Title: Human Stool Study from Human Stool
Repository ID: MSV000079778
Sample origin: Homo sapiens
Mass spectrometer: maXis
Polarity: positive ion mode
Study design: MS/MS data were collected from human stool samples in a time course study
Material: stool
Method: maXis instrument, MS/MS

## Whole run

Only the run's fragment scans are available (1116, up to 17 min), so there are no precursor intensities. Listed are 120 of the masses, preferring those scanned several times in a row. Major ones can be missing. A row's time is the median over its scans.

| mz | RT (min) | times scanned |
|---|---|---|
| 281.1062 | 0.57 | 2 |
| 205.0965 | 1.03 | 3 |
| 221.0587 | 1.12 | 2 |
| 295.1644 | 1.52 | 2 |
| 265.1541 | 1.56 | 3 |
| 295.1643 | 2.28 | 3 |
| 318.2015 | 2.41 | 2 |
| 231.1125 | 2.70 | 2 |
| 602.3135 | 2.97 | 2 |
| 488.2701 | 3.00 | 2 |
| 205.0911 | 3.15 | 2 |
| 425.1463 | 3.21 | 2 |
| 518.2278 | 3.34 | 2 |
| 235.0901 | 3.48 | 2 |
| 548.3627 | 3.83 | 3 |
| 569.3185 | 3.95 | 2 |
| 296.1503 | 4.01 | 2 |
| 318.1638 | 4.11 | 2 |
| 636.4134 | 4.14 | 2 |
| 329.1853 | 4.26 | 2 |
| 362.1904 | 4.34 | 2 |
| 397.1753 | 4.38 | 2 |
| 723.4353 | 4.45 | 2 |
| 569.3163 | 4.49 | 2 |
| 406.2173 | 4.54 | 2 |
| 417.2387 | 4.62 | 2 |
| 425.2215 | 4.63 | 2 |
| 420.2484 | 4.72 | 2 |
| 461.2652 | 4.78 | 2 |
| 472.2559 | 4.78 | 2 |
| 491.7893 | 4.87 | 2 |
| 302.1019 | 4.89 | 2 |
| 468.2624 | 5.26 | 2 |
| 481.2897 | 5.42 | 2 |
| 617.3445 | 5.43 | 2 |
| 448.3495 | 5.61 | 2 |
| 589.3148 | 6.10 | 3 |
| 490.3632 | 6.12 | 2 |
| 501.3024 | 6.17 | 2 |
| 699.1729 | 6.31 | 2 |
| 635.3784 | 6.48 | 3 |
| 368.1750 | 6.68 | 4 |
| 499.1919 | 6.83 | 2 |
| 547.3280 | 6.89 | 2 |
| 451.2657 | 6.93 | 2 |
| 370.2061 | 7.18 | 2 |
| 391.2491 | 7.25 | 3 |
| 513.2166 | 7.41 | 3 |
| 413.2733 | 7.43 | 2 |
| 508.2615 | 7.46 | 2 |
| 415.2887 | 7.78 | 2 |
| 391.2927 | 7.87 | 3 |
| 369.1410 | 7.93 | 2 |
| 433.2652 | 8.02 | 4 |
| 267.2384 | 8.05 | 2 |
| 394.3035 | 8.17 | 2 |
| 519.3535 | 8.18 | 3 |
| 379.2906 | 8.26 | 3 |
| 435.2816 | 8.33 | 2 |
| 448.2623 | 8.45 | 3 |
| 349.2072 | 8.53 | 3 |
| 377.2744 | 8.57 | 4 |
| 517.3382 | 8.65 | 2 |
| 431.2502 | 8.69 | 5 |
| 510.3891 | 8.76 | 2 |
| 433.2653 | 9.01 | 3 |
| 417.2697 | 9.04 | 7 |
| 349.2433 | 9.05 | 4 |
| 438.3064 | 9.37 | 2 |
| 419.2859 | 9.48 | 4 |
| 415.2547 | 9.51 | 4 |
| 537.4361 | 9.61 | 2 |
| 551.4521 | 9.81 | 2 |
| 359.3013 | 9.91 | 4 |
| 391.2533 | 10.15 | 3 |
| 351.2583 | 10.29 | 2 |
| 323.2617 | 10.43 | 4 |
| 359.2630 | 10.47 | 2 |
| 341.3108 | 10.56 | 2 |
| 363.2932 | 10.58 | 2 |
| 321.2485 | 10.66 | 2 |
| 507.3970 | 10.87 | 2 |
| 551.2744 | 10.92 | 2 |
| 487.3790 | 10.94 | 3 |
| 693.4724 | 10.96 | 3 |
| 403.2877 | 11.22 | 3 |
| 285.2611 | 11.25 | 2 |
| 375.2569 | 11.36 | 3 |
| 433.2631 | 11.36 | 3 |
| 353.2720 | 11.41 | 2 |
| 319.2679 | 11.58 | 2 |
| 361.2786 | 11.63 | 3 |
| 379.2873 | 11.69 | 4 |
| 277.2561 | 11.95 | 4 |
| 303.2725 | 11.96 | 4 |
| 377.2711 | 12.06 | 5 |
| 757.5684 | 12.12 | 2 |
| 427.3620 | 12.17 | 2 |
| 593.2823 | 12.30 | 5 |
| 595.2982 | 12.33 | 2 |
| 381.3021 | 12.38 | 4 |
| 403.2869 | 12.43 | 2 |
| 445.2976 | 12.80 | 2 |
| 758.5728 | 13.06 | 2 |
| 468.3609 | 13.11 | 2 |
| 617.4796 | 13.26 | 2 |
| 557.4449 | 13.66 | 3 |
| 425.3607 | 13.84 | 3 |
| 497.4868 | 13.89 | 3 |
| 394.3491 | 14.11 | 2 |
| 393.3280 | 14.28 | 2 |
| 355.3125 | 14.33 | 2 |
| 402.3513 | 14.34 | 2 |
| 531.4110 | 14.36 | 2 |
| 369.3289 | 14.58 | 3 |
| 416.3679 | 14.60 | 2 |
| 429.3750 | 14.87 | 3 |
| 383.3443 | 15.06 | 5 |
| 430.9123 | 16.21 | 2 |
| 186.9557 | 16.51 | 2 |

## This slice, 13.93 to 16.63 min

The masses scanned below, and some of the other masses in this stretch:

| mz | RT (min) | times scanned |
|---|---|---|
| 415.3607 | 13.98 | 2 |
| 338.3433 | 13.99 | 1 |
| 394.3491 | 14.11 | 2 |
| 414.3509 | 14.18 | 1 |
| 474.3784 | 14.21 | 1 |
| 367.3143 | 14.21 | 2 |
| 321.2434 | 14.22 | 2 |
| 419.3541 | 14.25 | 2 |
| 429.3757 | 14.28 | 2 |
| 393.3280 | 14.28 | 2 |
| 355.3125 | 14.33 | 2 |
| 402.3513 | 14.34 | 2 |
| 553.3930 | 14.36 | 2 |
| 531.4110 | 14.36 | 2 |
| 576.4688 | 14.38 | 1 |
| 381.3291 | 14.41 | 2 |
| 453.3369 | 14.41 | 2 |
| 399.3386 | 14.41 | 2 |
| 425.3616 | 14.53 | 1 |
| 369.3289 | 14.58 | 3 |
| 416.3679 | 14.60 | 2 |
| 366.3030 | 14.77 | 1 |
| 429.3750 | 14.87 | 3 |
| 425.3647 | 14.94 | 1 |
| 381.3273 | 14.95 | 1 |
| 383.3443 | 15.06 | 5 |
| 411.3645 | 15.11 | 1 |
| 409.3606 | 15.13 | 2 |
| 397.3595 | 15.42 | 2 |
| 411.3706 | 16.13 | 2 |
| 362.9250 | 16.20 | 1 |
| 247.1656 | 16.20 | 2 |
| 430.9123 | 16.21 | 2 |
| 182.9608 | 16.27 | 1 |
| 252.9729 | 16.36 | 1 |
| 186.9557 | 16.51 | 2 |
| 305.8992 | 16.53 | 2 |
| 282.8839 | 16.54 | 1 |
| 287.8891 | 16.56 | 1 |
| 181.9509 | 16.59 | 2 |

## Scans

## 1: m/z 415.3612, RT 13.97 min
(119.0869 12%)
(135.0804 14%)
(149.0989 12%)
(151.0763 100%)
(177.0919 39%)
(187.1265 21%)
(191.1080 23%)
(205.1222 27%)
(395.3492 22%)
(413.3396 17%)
Ion formula probably C28H47O2+. This scan alone may not settle the call.
Peaks: 119.0869: C9H11+ | 135.0804: C9H11O+ | 151.0763: C9H11O2+ | 177.0919: C11H13O2+ | 191.1080: C12H15O2+ | 205.1222: C13H17O2+

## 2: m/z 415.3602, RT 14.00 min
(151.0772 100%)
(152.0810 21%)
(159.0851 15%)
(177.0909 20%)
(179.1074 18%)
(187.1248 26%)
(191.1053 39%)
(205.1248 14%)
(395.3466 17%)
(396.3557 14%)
Ion formula probably C28H47O2+. This scan alone may not settle the call. Much of the strong signal is not assigned to this ion.

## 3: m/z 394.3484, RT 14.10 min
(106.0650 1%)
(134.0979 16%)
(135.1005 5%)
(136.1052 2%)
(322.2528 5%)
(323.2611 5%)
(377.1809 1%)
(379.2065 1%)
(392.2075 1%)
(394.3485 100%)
[M+H]+ of C28H43N; best candidate, uncertain: DODPA, CC(C)(C)CC(C)(C)c1ccc(Nc2ccc(C(C)(C)CC(C)(C)C)cc2)cc1. Likely class: Benzene and substituted derivatives.
Chance of each structure for C28H43N [M+H]+: DODPA, CC(C)(C)CC(C)(C)c1ccc(Nc2ccc(C(C)(C)CC(C)(C)C)cc2)cc1, p=0.51 | CCC(C)CC(C)(C)c1ccc(Nc2ccc(C(C)(C)CC(C)(C)C)cc2)cc1, p=0.04 | none of these, p=0.45
Peaks: 106.0650: C7H8N+ | 134.0979: C9H12N+ | 322.2528: C23H32N+ loss of C5H12 | 394.3485: C28H44N+ (precursor)

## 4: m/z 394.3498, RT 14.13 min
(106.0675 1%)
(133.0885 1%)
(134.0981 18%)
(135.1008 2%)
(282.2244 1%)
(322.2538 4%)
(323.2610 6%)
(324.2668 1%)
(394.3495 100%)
Likely DODPA, CC(C)(C)CC(C)(C)c1ccc(Nc2ccc(C(C)(C)CC(C)(C)C)cc2)cc1 (C28H43N, [M+H]+). Likely class: Benzene and substituted derivatives.
Chance of each structure for C28H43N [M+H]+: DODPA, CC(C)(C)CC(C)(C)c1ccc(Nc2ccc(C(C)(C)CC(C)(C)C)cc2)cc1, p=0.71 | CCCCCC(C)(C)c1ccc(Nc2ccc(C(C)(C)CCCCC)cc2)cc1, p=0.12 | CCC(C)(C)C(C)(C)c1ccc(Nc2ccc(C(C)(C)C(C)(C)CC)cc2)cc1, p=0.04 | none of these, p=0.13
Peaks: 134.0981: C9H12N+ | 282.2244: C20H28N+ | 322.2538: C23H32N+ loss of C5H12 | 394.3495: C28H44N+ (precursor)

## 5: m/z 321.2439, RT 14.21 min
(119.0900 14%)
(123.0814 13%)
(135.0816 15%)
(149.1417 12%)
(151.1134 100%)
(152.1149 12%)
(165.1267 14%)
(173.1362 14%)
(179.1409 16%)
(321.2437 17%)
Ion formula probably C20H33O3+.
Peaks: 123.0814: C8H11O+ | 135.0816: C9H11O+ | 151.1134: C10H15O+ | 165.1267: C11H17O+ | 321.2437: C20H33O3+ (precursor)

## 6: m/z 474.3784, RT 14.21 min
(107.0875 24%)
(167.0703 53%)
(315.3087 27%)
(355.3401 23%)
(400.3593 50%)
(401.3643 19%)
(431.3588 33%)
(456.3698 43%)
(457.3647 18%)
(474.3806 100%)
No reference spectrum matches. No formula scored well. Neutral losses: H2O to 456.3698. By mass alone: 107.0875 C8H11+.

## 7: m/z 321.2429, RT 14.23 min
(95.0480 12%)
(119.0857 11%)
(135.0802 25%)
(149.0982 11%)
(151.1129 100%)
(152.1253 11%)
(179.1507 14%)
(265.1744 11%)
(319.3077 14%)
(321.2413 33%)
Composition C20H33O3+; not identified further.
Peaks: 95.0480: C6H7O+ | 119.0857: C9H11+ | 135.0802: C9H11O+ | 151.1129: C10H15O+ | 321.2413: C20H33O3+ (precursor)

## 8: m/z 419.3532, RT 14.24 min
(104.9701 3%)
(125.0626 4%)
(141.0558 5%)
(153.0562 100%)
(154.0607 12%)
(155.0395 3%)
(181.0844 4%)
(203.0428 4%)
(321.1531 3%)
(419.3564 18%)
Likely formula C27H46O3 ([M+H]+, ion C27H47O3+).
Chance of each structure for C27H46O3 [M+H]+: CCCCCCCCCCCCCCCCCCCCC1=CC(=O)C=C(OC)C1=O (in silico), p=0.08 | COc1c(O)cc(O)cc1CCC(C)CCCC(C)CCCC(C)CCC=C(C)C, p=0.04 | none of these, p=0.88
Peaks: 141.0558: C7H9O3+ | 153.0562: C8H9O3+ | 419.3564: C27H47O3+ (precursor)

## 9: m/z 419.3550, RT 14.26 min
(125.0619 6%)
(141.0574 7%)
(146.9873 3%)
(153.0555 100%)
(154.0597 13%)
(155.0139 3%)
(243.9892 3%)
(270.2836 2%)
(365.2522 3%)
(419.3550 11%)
Ion formula probably C27H47O3+. This scan alone may not settle the call.
Peaks: 153.0555: C8H9O3+ | 419.3550: C27H47O3+ (precursor)

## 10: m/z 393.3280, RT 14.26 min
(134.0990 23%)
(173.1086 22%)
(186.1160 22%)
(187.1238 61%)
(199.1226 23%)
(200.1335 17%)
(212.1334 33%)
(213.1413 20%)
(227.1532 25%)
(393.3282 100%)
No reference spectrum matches. Formula candidates: C27H41N2+ 0.08.

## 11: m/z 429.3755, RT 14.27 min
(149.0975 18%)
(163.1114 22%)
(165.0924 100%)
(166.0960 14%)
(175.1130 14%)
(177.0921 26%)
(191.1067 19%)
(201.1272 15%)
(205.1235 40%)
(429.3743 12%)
Ion formula probably C29H49O2+.
Peaks: 149.0975: C10H13O+ | 163.1114: C11H15O+ | 165.0924: C10H13O2+ | 175.1130: C12H15O+ | 177.0921: C11H13O2+ | 191.1067: C12H15O2+ | 201.1272: C14H17O+ | 205.1235: C13H17O2+ | 429.3743: C29H49O2+ (precursor)

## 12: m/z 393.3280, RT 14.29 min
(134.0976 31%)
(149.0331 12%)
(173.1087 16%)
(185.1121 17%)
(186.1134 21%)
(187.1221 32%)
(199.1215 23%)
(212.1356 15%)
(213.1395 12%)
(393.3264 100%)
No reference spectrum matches. No formula scored well.

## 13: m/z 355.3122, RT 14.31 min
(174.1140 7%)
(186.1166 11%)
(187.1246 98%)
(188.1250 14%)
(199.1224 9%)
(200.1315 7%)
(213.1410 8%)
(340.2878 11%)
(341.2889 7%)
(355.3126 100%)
Ion formula probably C24H39N2+.
Peaks: 187.1246: C12H15N2+ | 199.1224: C13H15N2+ | 213.1410: C14H17N2+ | 355.3126: C24H39N2+ (precursor)

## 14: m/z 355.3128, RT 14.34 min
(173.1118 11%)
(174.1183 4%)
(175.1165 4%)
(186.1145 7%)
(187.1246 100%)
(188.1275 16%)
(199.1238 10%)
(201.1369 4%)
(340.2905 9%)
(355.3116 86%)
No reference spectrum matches. Formula candidates: C24H39N2+ 0.13.

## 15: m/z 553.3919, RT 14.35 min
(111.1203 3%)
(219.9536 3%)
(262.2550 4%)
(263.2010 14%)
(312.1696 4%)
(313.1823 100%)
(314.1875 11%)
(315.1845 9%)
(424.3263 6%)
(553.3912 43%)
Ion formula probably C30H58NaO5S+.
Chance of each structure for C30H58O5S [M+Na]+: Didodecyl 3,3'-sulphinylbispropionate, CCCCCCCCCCCCOC(=O)CC[S+]([O-])CCC(=O)OCCCCCCCCCCCC, p=0.37 | none of these, p=0.63

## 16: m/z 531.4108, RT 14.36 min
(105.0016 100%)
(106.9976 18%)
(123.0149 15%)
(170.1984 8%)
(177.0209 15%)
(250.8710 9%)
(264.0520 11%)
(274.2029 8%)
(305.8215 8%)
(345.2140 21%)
Ion formula probably C30H59O5S+.
Peaks: 105.0016: C3H5O2S+ | 106.9976: C2H3O5+ | 177.0209: C6H9O4S+

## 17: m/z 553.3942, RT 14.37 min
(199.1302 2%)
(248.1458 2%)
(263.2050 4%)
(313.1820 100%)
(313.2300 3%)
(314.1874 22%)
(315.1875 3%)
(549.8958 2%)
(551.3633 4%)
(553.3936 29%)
Ion formula probably C35H53O5+. This scan alone may not settle the call.
Chance of each structure for C35H52O5 [M+H]+: 8-Hydroxyhyperforin 8,1-hemiacetal, CC(C)=CCCC1(C)C(CC=C(C)C)CC2(CC=C(C)C)C(=O)C3(CC=C(C)C)OC2(O)C1(C(=O)C(C)C)C3=O, p=0.10 | none of these, p=0.90
Peaks: 313.1820: C20H25O3+ | 553.3936: C35H53O5+ (precursor)

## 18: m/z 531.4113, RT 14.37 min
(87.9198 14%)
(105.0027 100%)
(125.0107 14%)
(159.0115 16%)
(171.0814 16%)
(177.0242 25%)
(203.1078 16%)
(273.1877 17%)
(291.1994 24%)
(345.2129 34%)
Ion formula probably C30H59O5S+. Much of the strong signal is not assigned to this ion.

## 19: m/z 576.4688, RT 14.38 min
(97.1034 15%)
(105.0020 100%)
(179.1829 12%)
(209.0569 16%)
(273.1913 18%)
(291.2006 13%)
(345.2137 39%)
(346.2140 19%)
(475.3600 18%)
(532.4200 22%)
Likely formula C32H62O5S ([M+NH4]+, ion C32H66NO5S+). Likely class: Carboxylic acids and derivatives. This scan alone may not settle the call.
Peaks: 105.0020: C3H5O2S+ | 273.1913: C15H29O2S+ | 291.2006: C15H31O3S+

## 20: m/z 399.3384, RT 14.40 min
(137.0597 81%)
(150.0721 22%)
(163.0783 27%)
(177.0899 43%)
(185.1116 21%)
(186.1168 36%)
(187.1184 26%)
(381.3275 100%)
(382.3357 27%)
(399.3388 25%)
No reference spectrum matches. No formula scored well. Neutral losses: H2O to 381.3275.

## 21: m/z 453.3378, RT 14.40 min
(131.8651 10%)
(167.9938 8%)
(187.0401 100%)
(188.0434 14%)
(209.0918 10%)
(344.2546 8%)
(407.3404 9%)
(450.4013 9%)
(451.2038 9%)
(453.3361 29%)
Ion formula probably C30H45O3+. This scan alone may not settle the call.
Peaks: 187.0401: C11H7O3+ | 453.3361: C30H45O3+ (precursor)

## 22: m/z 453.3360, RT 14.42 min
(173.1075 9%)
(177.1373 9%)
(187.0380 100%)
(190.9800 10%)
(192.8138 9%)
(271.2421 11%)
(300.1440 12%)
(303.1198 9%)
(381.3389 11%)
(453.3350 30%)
Ion formula probably C30H45O3+.
Peaks: 187.0380: C11H7O3+ | 271.2421: C20H31+ | 453.3350: C30H45O3+ (precursor)

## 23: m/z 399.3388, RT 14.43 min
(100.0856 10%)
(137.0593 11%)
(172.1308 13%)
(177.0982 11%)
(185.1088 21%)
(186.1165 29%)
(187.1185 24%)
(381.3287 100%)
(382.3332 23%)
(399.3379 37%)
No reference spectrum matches. Formula candidates: C26H43N2O+ 0.50. Neutral losses: H2O to 381.3287.

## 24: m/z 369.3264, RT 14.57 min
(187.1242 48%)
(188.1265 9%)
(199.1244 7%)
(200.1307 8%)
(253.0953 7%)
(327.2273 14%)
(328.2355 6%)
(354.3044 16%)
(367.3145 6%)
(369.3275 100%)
Ion formula probably C25H41N2+. This scan alone may not settle the call.
Peaks: 187.1242: C12H15N2+ | 199.1244: C13H15N2+ | 369.3275: C25H41N2+ (precursor)

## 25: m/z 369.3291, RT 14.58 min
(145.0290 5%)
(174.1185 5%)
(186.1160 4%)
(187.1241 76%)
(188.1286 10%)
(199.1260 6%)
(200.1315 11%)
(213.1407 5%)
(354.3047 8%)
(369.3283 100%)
Ion formula probably C25H41N2+.
Peaks: 187.1241: C12H15N2+ | 213.1407: C14H17N2+ | 369.3283: C25H41N2+ (precursor)

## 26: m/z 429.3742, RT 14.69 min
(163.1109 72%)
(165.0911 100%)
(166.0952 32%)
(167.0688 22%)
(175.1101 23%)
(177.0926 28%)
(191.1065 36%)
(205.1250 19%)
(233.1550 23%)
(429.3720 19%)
Composition C29H49O2+; not identified further. This scan alone may not settle the call.

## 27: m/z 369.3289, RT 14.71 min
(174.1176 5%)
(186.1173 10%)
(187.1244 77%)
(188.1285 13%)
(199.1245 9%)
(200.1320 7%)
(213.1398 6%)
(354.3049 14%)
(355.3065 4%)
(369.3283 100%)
Ion formula probably C25H41N2+.
Peaks: 187.1244: C12H15N2+ | 199.1245: C13H15N2+ | 213.1398: C14H17N2+ | 369.3283: C25H41N2+ (precursor)

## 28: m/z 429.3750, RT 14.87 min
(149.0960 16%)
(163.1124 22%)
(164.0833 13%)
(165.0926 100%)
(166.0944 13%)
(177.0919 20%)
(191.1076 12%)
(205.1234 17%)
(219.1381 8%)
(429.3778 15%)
Likely formula C29H48O2 ([M+H]+, ion C29H49O2+). Likely class: Prenol lipids.
Peaks: 149.0960: C10H13O+ | 163.1124: C11H15O+ | 165.0926: C10H13O2+ | 177.0919: C11H13O2+ | 191.1076: C12H15O2+ | 205.1234: C13H17O2+ | 219.1381: C14H19O2+ | 429.3778: C29H49O2+ (precursor)

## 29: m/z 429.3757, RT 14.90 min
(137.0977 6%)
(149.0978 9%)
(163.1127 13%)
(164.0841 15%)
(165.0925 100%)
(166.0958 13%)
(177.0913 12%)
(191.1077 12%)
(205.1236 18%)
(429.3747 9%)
Likely formula C29H48O2 ([M+H]+, ion C29H49O2+). Likely class: Prenol lipids.
Peaks: 137.0977: C9H13O+ | 149.0978: C10H13O+ | 163.1127: C11H15O+ | 165.0925: C10H13O2+ | 177.0913: C11H13O2+ | 191.1077: C12H15O2+ | 205.1236: C13H17O2+ | 429.3747: C29H49O2+ (precursor)

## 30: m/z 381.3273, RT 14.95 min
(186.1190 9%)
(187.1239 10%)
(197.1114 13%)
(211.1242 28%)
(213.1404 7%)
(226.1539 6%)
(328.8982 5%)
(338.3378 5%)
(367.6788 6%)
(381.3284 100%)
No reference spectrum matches. No formula scored well.

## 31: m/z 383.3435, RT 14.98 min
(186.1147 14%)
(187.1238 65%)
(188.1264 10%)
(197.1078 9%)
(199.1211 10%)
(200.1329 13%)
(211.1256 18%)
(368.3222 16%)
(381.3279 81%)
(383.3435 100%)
Ion formula probably C26H43N2+.

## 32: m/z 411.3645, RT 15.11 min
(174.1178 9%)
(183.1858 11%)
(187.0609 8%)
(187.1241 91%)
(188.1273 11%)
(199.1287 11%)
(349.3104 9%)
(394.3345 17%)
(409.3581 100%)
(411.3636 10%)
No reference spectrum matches. Formula candidates: C23H47N4O2+ 0.46.

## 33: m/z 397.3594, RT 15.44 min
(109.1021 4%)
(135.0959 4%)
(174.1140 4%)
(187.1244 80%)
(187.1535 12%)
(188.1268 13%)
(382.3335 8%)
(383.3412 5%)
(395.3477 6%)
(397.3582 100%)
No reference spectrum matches. Formula candidates: C27H45N2+ 0.13.

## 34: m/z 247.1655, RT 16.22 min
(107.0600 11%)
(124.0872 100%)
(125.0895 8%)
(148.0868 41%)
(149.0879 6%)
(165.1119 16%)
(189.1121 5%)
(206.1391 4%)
Ion formula probably C12H19N6+.
Peaks: 107.0600: C6H7N2+ | 124.0872: C6H10N3+ | 148.0868: C8H10N3+ loss of C4H9N3 | 165.1119: C8H13N4+ loss of C4H6N2 | 189.1121: C10H13N4+ loss of C2H6N2

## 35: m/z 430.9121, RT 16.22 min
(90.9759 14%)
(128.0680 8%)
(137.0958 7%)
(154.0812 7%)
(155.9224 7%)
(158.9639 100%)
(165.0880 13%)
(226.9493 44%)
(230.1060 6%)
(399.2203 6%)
Likely salt cluster ion. This scan alone may not settle the call.

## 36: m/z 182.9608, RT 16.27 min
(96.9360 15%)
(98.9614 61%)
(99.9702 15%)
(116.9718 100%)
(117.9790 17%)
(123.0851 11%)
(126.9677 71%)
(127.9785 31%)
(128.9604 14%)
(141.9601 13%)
Likely inorganic or metal-containing ion.

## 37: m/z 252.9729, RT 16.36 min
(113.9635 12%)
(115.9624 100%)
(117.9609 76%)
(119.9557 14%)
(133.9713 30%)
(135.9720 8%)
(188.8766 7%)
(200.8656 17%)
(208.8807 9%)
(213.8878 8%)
Likely inorganic or metal-containing ion.

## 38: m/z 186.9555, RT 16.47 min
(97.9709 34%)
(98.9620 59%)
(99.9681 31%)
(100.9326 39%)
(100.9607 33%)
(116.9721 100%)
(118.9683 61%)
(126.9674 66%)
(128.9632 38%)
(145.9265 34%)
Likely inorganic or metal-containing ion.

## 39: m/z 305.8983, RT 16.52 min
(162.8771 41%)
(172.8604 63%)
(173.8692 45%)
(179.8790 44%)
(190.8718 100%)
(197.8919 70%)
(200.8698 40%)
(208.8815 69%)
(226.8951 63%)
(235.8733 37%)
Likely inorganic or metal-containing ion.

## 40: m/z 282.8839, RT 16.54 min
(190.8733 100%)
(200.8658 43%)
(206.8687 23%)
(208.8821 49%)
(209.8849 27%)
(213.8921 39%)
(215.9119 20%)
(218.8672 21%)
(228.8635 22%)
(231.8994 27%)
Likely inorganic or metal-containing ion. This scan alone may not settle the call.

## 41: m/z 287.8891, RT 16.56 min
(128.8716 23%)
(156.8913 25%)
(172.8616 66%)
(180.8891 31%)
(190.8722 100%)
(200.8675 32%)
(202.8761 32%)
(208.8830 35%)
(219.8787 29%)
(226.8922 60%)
Likely inorganic or metal-containing ion. This scan alone may not settle the call.

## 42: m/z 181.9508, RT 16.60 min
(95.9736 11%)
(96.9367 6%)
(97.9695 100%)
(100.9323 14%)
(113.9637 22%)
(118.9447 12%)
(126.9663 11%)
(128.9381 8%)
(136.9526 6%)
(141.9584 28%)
Likely inorganic or metal-containing ion.

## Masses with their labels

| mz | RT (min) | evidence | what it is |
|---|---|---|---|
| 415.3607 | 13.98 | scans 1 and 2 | tentatively C28H47O2+ |
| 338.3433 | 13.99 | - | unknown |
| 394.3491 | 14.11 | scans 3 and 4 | likely DODPA, C28H43N [M+H]+, usually a lab contaminant |
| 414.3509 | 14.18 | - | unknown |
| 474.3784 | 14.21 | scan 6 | unknown |
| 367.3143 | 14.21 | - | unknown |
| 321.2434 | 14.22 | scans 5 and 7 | tentatively C20H33O3+ |
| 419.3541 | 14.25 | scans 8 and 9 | probably C27H46O3 [M+H]+ |
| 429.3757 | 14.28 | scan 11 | tentatively C29H49O2+ |
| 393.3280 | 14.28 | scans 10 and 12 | unknown |
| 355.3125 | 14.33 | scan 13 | tentatively C24H39N2+ |
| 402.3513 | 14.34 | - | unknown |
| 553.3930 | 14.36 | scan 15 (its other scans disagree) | tentatively C30H58NaO5S+ |
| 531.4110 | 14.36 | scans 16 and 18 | tentatively C30H59O5S+ |
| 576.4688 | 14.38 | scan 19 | probably C32H62O5S [M+NH4]+ |
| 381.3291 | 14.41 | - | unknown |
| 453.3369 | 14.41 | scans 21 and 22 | tentatively C30H45O3+ |
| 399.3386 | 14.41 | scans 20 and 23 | unknown |
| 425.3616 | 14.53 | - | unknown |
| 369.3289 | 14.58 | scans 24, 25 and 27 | tentatively C25H41N2+ |
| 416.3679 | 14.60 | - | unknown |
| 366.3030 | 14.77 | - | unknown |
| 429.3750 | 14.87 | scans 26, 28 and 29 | probably C29H48O2 [M+H]+ |
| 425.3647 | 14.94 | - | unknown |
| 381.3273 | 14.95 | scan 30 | unknown |
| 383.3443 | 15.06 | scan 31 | tentatively C26H43N2+ |
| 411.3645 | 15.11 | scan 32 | unknown |
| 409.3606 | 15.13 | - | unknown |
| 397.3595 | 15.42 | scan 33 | unknown |
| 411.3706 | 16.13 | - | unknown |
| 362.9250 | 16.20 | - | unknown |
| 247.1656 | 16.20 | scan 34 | tentatively C12H19N6+ |
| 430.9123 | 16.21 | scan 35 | probably a salt cluster ion |
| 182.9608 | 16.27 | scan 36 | probably an inorganic or metal-containing ion |
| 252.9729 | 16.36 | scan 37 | probably an inorganic or metal-containing ion |
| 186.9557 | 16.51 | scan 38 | probably an inorganic or metal-containing ion |
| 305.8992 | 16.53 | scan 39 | probably an inorganic or metal-containing ion |
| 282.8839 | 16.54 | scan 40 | probably an inorganic or metal-containing ion |
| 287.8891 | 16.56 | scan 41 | probably an inorganic or metal-containing ion |
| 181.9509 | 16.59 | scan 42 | probably an inorganic or metal-containing ion |